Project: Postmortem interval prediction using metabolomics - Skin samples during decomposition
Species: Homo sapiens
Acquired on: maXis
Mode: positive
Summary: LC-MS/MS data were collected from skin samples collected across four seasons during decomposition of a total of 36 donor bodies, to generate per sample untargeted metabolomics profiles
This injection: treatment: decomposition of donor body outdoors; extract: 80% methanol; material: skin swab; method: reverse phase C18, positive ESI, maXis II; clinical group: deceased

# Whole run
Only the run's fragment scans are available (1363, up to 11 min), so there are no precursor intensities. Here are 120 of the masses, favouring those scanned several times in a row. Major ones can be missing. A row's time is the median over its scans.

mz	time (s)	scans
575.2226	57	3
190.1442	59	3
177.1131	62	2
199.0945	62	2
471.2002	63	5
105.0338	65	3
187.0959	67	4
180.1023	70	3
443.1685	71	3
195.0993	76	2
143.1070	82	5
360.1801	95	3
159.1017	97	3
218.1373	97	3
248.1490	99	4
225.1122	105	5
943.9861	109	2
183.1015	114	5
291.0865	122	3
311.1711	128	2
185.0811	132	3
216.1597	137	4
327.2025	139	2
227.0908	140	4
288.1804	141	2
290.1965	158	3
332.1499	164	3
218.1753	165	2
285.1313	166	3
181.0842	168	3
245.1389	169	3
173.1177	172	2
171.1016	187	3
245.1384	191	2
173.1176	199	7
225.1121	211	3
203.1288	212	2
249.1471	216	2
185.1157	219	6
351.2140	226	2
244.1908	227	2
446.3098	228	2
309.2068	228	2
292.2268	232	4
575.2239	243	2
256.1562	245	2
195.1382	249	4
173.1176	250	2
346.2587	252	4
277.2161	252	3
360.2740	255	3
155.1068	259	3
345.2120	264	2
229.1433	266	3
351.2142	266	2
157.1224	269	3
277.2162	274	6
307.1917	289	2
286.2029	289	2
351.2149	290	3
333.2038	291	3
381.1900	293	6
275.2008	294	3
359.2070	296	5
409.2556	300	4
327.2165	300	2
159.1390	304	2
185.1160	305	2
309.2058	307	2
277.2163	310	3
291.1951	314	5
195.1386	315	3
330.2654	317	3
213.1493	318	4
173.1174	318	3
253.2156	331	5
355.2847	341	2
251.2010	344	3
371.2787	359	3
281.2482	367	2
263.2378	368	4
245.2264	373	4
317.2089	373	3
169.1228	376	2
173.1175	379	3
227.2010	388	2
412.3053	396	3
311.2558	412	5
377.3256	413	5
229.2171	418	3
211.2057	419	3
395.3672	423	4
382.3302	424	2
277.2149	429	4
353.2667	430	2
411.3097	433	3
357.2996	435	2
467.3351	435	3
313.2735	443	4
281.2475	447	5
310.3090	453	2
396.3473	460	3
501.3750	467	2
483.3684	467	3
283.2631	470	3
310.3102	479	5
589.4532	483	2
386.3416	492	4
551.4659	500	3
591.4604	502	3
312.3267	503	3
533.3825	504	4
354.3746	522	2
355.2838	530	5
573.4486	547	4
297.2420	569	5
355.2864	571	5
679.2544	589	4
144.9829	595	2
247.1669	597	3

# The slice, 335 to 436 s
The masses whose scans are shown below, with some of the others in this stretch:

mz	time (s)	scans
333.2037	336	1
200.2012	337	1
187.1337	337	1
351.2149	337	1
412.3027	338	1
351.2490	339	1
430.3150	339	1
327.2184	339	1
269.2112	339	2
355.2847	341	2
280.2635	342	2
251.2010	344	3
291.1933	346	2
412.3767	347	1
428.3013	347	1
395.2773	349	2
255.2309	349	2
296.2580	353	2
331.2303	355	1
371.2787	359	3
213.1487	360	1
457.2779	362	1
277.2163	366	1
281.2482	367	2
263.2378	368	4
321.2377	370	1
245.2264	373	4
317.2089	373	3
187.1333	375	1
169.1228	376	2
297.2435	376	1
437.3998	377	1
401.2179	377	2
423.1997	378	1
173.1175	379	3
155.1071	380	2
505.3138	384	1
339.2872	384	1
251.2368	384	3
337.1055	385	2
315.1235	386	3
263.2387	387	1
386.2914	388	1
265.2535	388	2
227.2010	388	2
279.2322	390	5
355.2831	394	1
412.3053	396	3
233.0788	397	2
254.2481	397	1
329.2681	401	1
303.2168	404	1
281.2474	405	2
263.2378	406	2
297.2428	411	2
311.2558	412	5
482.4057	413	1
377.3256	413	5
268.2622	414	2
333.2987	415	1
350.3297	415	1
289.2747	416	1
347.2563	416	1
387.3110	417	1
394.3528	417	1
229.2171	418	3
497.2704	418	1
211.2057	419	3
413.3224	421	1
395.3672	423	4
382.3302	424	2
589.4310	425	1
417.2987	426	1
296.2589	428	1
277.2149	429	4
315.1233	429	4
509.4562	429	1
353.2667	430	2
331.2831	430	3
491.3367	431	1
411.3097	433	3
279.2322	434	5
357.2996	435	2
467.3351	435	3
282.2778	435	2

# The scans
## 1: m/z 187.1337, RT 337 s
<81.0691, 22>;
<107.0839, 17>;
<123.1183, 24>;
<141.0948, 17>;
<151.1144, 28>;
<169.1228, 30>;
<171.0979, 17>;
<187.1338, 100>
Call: Mass differences fit H2O to 169.1228, 2 H2O to 151.1144, CH2O2 + H2O to 123.1183. Assigned ions: 169.1228 C10H17O2+, 123.1183 C9H15+, 81.0691 C6H9+. Tentative composition C10H19O3+. (p = 0.63).
Ranked candidates for C10H18O3 [M+H]+:
5-(1-hydroxyethyl)-3-(2-methylpropyl)oxolan-2-one, CC(C)CC1CC(C(C)O)OC1=O: 0.07
10-oxocapric acid, O=CCCCCCCCCC(=O)O: 0.03
other: 0.90

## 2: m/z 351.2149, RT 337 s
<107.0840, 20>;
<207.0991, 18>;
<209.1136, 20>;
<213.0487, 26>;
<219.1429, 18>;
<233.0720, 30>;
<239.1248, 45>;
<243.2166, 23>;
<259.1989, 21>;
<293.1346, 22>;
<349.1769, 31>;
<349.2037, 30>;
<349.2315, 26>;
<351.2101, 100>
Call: Formula: undetermined. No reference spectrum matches.

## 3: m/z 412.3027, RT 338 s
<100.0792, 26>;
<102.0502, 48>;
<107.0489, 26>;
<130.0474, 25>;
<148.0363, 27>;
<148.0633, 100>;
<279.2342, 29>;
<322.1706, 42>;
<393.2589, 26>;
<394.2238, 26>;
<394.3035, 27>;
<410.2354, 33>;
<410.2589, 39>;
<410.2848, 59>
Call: The ion is C23H42NO5+. This scan alone may not settle the call. Some main peaks are unassigned, so the spectrum may be mixed.

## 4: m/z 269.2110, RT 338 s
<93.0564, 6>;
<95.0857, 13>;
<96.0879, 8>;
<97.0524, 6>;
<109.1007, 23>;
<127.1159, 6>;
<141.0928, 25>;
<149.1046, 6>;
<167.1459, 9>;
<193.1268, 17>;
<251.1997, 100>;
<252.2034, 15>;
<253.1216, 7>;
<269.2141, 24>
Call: Mass differences fit H2O to 251.1997. Assigned product ions: 251.1997 C16H27O2+, 141.0928 C8H13O2+, 109.1007 C8H13+. Likely formula C16H28O3 ([M+H]+, ion C16H29O3+). (p = 0.71).
Ranked candidates for C16H28O3 [M+H]+:
NP45, CC1(C)CCCC2(C)C1CCC(C)(O)C2CC(=O)O: 0.20
other: 0.80

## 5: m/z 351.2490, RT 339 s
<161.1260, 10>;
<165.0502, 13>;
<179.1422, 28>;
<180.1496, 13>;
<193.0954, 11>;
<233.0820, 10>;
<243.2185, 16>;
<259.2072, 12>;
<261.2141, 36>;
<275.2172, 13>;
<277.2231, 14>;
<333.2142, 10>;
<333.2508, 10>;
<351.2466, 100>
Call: Formula: undetermined. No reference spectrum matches.

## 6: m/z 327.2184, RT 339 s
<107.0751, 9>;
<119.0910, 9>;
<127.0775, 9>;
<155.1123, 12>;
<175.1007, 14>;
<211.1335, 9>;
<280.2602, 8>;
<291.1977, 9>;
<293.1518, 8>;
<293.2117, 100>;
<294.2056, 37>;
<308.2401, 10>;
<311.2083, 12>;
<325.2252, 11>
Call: Tentative composition C18H31O5+. This scan alone may not settle the call.

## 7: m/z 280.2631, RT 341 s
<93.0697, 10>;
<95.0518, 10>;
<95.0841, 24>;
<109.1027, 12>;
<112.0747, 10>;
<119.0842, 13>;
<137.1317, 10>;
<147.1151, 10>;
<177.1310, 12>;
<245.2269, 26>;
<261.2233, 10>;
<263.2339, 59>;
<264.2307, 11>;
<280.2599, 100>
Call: Mass differences fit H2O + NH3 to 245.2269. By mass alone: 109.1027 C8H13+. Formula: undetermined. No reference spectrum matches.

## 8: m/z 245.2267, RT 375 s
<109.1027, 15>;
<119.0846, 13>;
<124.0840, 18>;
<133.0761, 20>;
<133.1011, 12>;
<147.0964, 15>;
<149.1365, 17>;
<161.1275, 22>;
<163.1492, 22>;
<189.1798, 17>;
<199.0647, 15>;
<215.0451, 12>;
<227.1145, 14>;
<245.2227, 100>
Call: By mass alone: 163.1492 C12H19+, 109.1027 C8H13+. Formula: undetermined. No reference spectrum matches.

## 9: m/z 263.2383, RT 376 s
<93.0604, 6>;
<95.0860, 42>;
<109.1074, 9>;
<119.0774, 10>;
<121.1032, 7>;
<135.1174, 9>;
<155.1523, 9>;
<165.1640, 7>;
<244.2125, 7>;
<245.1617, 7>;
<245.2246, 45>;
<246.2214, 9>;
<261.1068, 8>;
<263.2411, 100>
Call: Tentative formulas, best first: C18H31O+, score 0.54. If C18H31O+: fragments: 245.2246 C18H29+, 165.1640 C12H21+, 135.1174 C10H15+, 95.0860 C7H11+. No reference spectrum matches.

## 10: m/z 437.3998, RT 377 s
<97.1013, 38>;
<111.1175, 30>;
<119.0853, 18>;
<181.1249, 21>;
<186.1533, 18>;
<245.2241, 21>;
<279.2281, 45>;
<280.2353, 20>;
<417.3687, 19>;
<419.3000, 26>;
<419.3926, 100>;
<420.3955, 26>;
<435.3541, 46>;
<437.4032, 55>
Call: Mass differences fit H2O to 419.3926. By mass alone: 111.1175 C8H15+, 97.1013 C7H13+. Formula: undetermined. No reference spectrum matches.

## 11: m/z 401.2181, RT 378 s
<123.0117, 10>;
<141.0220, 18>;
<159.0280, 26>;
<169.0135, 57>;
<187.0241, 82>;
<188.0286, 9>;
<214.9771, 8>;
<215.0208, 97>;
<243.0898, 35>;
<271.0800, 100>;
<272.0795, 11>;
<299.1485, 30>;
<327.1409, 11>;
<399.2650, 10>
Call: Fragments: 271.0800 C12H15O7+, 215.0208 C8H7O7+, 187.0241 C7H7O6+, 169.0135 C7H5O5+. Likely formula C20H32O8 ([M+H]+, ion C20H33O8+). (p = 0.96)

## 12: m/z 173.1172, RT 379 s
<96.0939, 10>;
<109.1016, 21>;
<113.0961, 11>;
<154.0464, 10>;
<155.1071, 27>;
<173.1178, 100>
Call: Fragments: 155.1071 C9H15O2+, 113.0961 C7H13O+, 109.1016 C8H13+. Likely formula C9H16O3 ([M+H]+, ion C9H17O3+). (p = 0.90).
Ranked candidates for C9H16O3 [M+H]+:
4-butyl-4-hydroxyoxan-2-one, CCCCC1(O)CCOC(=O)C1: 0.05
FA 9:1+1O, O=CCCCCCCCC(=O)O: 0.05
3-(1-hydroxyethyl)-5-propyloxolan-2-one, CCCC1CC(C(C)O)C(=O)O1: 0.04
other: 0.86

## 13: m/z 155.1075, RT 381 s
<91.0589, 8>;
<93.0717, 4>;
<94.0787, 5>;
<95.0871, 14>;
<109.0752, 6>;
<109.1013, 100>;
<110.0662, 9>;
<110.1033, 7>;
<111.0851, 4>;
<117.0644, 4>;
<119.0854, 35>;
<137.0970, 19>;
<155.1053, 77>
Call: The ion is C9H15O2+. (p = 1.00)

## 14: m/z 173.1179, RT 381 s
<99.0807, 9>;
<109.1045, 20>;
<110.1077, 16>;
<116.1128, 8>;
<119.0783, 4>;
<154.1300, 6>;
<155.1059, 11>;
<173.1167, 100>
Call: Peaks explained: 155.1059 C9H15O2+, 99.0807 C6H11O+. Tentative composition C9H17O3+.

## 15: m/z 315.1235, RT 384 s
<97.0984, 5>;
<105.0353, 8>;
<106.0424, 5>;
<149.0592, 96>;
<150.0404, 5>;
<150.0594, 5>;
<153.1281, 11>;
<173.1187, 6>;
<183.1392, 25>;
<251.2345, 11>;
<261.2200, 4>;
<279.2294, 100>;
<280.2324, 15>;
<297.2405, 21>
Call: Peaks explained: 149.0592 C9H9O2+, 105.0353 C7H5O+. Tentative composition C18H19O5+. Some main peaks are unassigned, so the spectrum may be mixed.

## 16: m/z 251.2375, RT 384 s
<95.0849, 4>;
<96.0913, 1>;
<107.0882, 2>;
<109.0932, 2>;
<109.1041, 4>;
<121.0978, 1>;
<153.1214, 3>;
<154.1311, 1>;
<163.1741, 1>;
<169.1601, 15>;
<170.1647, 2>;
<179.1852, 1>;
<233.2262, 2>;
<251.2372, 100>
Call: Mass differences fit H2O to 233.2262. Assigned ions: 233.2262 C17H29+, 169.1601 C11H21O+, 95.0849 C7H11+. Tentative composition C17H31O+. (p = 0.65).
Ranked candidates for C17H30O [M+H]+:
CCC(O)C1C2CCC3C2C(C)(C)CCCC31C: 0.18
CCC12CCC3C(C)(C)CCCC3(C)C1CCO2: 0.04
CC1=CC2C(CC1)C(C)CCC2C(C)CCCO: 0.03
other: 0.75

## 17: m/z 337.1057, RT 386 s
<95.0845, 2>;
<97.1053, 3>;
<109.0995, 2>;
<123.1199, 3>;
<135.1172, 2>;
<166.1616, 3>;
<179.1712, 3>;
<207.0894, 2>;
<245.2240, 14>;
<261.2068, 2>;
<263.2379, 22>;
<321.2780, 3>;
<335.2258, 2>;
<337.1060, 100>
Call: Tentative composition C18H18NaO5+. This ion alone may not settle the call.

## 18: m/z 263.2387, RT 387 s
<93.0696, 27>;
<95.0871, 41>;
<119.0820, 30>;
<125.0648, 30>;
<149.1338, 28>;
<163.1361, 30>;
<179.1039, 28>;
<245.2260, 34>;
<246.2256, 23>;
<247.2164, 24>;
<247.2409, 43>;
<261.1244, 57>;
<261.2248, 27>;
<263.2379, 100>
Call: The ion is C18H31O+. This scan alone may not settle the call.

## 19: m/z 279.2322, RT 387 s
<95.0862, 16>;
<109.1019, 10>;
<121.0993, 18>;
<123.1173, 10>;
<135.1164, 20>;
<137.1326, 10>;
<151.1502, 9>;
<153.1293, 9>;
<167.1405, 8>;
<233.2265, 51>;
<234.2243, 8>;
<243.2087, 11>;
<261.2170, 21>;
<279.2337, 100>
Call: Assigned ions: 243.2087 C18H27+, 233.2265 C17H29+, 135.1164 C10H15+, 95.0862 C7H11+. The ion is C18H31O2+. (p = 1.00)

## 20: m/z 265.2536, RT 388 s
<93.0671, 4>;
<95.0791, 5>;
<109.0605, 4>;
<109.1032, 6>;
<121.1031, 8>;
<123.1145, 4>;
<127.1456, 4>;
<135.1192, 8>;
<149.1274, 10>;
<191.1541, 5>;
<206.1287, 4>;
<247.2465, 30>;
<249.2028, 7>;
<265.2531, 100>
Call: Tentative composition C18H33O+.

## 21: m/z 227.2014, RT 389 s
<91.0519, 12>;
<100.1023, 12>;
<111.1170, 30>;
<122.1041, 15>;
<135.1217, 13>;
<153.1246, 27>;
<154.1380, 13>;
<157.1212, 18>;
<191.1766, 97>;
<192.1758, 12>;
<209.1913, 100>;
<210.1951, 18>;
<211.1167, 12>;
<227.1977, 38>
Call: Mass differences fit H2O to 209.1913. Assigned product ions: 209.1913 C14H25O+, 111.1170 C8H15+. Likely formula C14H26O2 ([M+H]+, ion C14H27O2+).

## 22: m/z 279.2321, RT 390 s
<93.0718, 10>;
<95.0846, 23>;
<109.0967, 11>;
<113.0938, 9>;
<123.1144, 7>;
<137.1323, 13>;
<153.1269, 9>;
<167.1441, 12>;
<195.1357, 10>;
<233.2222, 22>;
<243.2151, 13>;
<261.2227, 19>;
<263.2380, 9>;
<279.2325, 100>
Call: Mass differences fit H2O to 261.2227. Fragments: 261.2227 C18H29O+, 137.1323 C10H17+, 95.0846 C7H11+. The ion is C18H31O2+.

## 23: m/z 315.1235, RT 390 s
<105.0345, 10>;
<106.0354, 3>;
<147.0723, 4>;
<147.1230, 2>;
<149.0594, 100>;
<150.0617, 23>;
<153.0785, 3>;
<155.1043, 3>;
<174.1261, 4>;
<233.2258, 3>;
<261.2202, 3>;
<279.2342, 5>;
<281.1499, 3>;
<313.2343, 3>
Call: Likely Diethylene glycol dibenzoate, O=C(OCCOCCOC(=O)c1ccccc1)c1ccccc1 (C18H18O5, [M+H]+). This scan alone may not settle the call. (p = 0.86).
Ranked candidates for C18H18O5 [M+H]+:
Diethylene glycol dibenzoate, O=C(OCCOCCOC(=O)c1ccccc1)c1ccccc1: 0.86
other: 0.14

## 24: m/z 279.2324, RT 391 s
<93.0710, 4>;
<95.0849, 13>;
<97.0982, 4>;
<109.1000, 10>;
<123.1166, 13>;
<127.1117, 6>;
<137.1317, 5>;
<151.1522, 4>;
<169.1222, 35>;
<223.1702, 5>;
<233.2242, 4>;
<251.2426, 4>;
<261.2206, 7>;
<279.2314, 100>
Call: Peaks explained: 169.1222 C10H17O2+, 123.1166 C9H15+, 109.1000 C8H13+, 95.0849 C7H11+. The ion is C18H31O2+. (p = 1.00)

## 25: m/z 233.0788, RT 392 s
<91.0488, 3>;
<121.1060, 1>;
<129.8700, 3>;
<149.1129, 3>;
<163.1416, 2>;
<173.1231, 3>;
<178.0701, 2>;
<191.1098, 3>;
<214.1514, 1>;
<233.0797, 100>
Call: Tentative composition C11H14NaO4+. This ion alone may not settle the call.

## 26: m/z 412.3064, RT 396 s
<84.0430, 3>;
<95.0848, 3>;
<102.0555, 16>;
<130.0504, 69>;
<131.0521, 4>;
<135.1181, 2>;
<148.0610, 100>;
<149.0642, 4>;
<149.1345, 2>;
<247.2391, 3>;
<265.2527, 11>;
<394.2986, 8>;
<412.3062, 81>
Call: Assigned product ions: 148.0610 C5H10NO4+, 130.0504 C5H8NO3+, 102.0555 C4H8NO2+. A weak lead: FA 18:1 amide of glutamic acid, C23H41NO5, [M+H]+. (p = 0.52)

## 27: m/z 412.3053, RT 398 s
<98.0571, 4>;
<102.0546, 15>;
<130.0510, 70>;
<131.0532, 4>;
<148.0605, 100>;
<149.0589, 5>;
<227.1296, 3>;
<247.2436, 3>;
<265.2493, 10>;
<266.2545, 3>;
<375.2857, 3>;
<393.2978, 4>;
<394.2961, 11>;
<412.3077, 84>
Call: Mass differences fit H2O to 394.2961. Fragment formulas: 148.0605 C5H10NO4+, 130.0510 C5H8NO3+, 102.0546 C4H8NO2+. A weak lead: FA 18:1 amide of glutamic acid, C23H41NO5, [M+H]+. (p = 0.52)

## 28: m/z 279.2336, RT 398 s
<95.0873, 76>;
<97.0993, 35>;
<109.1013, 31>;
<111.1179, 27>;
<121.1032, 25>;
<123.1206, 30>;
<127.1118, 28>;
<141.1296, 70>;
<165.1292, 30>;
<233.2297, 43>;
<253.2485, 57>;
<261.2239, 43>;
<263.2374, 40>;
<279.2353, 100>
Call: Mass differences fit H2O to 261.2239, CH2O2 to 233.2297. Tentative composition C18H31O2+.

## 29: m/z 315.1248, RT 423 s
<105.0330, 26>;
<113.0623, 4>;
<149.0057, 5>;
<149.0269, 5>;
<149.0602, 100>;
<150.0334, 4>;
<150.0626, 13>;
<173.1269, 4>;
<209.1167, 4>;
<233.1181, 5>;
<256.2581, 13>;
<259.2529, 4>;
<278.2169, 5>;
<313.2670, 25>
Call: Assigned product ions: 233.1181 C14H17O3+, 149.0602 C9H9O2+, 105.0330 C7H5O+. Likely Diethylene glycol dibenzoate, O=C(OCCOCCOC(=O)c1ccccc1)c1ccccc1 (C18H18O5, [M+H]+). (p = 0.83).
Ranked candidates for C18H18O5 [M+H]+:
Diethylene glycol dibenzoate, O=C(OCCOCCOC(=O)c1ccccc1)c1ccccc1: 0.83
other: 0.17

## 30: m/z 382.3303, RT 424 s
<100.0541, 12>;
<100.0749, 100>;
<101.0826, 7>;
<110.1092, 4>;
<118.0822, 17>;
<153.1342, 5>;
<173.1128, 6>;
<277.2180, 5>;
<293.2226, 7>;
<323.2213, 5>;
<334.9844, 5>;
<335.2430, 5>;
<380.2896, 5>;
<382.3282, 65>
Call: Tentative composition C23H44NO3+. (p = 0.68)

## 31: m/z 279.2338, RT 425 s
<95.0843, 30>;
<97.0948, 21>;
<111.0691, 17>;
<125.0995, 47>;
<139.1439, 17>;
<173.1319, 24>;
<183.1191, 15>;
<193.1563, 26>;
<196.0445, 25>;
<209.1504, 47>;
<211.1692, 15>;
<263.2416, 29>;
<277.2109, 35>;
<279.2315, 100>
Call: The ion is C18H31O2+. This scan alone may not settle the call. Some main peaks are unassigned, so the spectrum may be mixed.

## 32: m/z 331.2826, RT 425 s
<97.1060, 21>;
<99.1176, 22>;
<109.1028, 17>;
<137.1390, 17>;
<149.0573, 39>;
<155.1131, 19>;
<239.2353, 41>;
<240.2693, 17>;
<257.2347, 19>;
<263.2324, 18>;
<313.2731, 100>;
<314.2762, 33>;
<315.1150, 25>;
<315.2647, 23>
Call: Mass differences fit H2O to 313.2731. Peaks explained: 313.2731 C19H37O3+, 239.2353 C16H31O+. Likely formula C19H38O4 ([M+H]+, ion C19H39O4+). Some main peaks are unassigned, so the spectrum may be mixed.

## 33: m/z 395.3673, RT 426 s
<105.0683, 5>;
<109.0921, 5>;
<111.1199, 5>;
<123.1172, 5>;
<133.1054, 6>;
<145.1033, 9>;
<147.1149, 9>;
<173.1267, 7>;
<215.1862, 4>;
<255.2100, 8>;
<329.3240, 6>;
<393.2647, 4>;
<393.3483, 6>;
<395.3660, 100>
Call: Tentative composition C29H47+. This scan alone may not settle the call.

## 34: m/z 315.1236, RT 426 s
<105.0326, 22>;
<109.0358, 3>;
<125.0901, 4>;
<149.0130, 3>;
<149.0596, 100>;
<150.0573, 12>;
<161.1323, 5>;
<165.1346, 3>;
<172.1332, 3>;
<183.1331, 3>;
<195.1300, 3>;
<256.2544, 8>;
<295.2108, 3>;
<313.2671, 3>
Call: Tentatively Diethylene glycol dibenzoate, O=C(OCCOCCOC(=O)c1ccccc1)c1ccccc1 (C18H18O5, [M+H]+). This scan alone may not settle the call. (p = 0.62).
Ranked candidates for C18H18O5 [M+H]+:
Diethylene glycol dibenzoate, O=C(OCCOCCOC(=O)c1ccccc1)c1ccccc1: 0.62
other: 0.38

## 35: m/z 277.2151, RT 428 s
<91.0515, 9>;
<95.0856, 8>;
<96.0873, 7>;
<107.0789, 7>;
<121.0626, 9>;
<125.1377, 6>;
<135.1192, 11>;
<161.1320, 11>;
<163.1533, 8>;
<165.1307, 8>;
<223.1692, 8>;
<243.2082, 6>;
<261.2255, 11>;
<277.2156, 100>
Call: Assigned product ions: 223.1692 C14H23O2+, 161.1320 C12H17+, 95.0856 C7H11+. Tentative composition C18H29O2+.

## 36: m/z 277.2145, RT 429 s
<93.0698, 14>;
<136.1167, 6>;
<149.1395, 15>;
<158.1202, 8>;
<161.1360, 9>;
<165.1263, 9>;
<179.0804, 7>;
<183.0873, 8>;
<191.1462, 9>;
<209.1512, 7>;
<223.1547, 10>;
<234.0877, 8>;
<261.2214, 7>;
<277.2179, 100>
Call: Mass differences fit C5H8 to 209.1512. Tentative composition C18H29O2+. This scan alone may not settle the call.

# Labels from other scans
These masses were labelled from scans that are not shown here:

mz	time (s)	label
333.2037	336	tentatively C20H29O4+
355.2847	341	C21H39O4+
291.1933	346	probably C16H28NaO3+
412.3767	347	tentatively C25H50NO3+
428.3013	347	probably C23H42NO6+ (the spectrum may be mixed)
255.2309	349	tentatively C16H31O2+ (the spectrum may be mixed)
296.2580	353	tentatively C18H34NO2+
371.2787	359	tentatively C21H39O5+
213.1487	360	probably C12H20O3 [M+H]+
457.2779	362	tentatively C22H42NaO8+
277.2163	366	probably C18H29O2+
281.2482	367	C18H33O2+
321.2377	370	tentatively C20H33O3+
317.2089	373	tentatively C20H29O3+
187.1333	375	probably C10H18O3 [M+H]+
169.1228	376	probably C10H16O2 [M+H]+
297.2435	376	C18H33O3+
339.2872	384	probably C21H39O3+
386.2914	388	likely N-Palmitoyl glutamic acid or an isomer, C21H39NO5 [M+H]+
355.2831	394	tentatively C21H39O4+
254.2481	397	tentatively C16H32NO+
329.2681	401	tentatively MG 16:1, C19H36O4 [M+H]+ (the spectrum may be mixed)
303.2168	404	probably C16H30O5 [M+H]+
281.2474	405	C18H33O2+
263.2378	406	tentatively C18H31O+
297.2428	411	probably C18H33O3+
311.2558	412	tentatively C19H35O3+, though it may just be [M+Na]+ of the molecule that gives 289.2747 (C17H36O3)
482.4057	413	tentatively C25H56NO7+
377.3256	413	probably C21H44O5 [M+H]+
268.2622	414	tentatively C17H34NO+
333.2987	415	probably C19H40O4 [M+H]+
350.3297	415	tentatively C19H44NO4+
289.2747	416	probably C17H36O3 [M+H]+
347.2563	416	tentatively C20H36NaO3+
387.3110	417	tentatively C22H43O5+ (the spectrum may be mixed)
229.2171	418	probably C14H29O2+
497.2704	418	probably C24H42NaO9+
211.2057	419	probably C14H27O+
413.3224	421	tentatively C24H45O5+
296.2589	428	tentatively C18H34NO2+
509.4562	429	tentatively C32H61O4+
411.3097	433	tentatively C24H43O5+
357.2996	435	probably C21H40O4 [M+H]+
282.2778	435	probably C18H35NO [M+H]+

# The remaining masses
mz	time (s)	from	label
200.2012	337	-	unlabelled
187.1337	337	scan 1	tentatively C10H19O3+
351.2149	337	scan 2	unlabelled
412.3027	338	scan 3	probably C23H42NO5+ (the spectrum may be mixed)
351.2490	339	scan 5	unlabelled
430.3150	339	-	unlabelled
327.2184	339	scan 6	tentatively C18H31O5+
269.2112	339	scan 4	probably C16H28O3 [M+H]+
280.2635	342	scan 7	unlabelled
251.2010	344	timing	probably [M+H-H2O]+ of the molecule that gives 269.2112 (C16H28O3)
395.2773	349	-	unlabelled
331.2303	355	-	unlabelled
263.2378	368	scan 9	unlabelled
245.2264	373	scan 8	unlabelled
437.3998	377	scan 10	unlabelled
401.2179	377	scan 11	probably C20H32O8 [M+H]+
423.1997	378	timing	probably [M+Na]+ of the molecule that gives 401.2179 (C20H32O8)
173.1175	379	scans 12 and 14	probably C9H16O3 [M+H]+
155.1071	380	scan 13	C9H15O2+
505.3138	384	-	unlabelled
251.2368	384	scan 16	tentatively C17H31O+
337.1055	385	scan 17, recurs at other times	tentatively C18H18NaO5+ (perhaps background, or a peak's tail)
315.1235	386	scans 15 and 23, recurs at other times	likely Diethylene glycol dibenzoate, C18H18O5 [M+H]+, usually a lab contaminant (perhaps background, or a peak's tail)
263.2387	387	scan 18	probably C18H31O+
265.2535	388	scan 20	tentatively C18H33O+
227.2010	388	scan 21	probably C14H26O2 [M+H]+
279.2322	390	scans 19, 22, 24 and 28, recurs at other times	C18H31O2+ (perhaps background, or a peak's tail)
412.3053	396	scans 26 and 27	tentatively FA 18:1 amide of glutamic acid, C23H41NO5 [M+H]+
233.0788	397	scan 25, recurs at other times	tentatively C11H14NaO4+ (perhaps background, or a peak's tail)
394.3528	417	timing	probably [M+NH4]+ of the molecule that gives 377.3256 (C21H44O5)
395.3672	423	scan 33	tentatively C29H47+
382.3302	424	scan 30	tentatively C23H44NO3+
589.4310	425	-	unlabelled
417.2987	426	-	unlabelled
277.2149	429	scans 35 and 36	tentatively C18H29O2+
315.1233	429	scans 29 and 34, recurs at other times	likely Diethylene glycol dibenzoate, C18H18O5 [M+H]+, usually a lab contaminant (perhaps background, or a peak's tail)
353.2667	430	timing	probably [M+Na]+ of the molecule that gives 331.2831 (C19H38O4)
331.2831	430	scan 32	probably C19H38O4 [M+H]+ (the spectrum may be mixed)
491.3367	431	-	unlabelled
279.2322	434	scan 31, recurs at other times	probably C18H31O2+ (the spectrum may be mixed) (perhaps background, or a peak's tail)
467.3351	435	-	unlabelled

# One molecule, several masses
- At 339 s, 2 masses probably come from one molecule, C16H28O3: 269.2112 [M+H]+ and 251.2010 [M+H-H2O]+.
- At 377 s, 2 masses probably come from one molecule, C20H32O8: 401.2179 [M+H]+ and 423.1997 [M+Na]+.
- At 413 s, 2 masses probably come from one molecule, C21H44O5: 377.3256 [M+H]+ and 394.3528 [M+NH4]+.
- At 430 s, 2 masses probably come from one molecule, C19H38O4: 331.2831 [M+H]+ and 353.2667 [M+Na]+.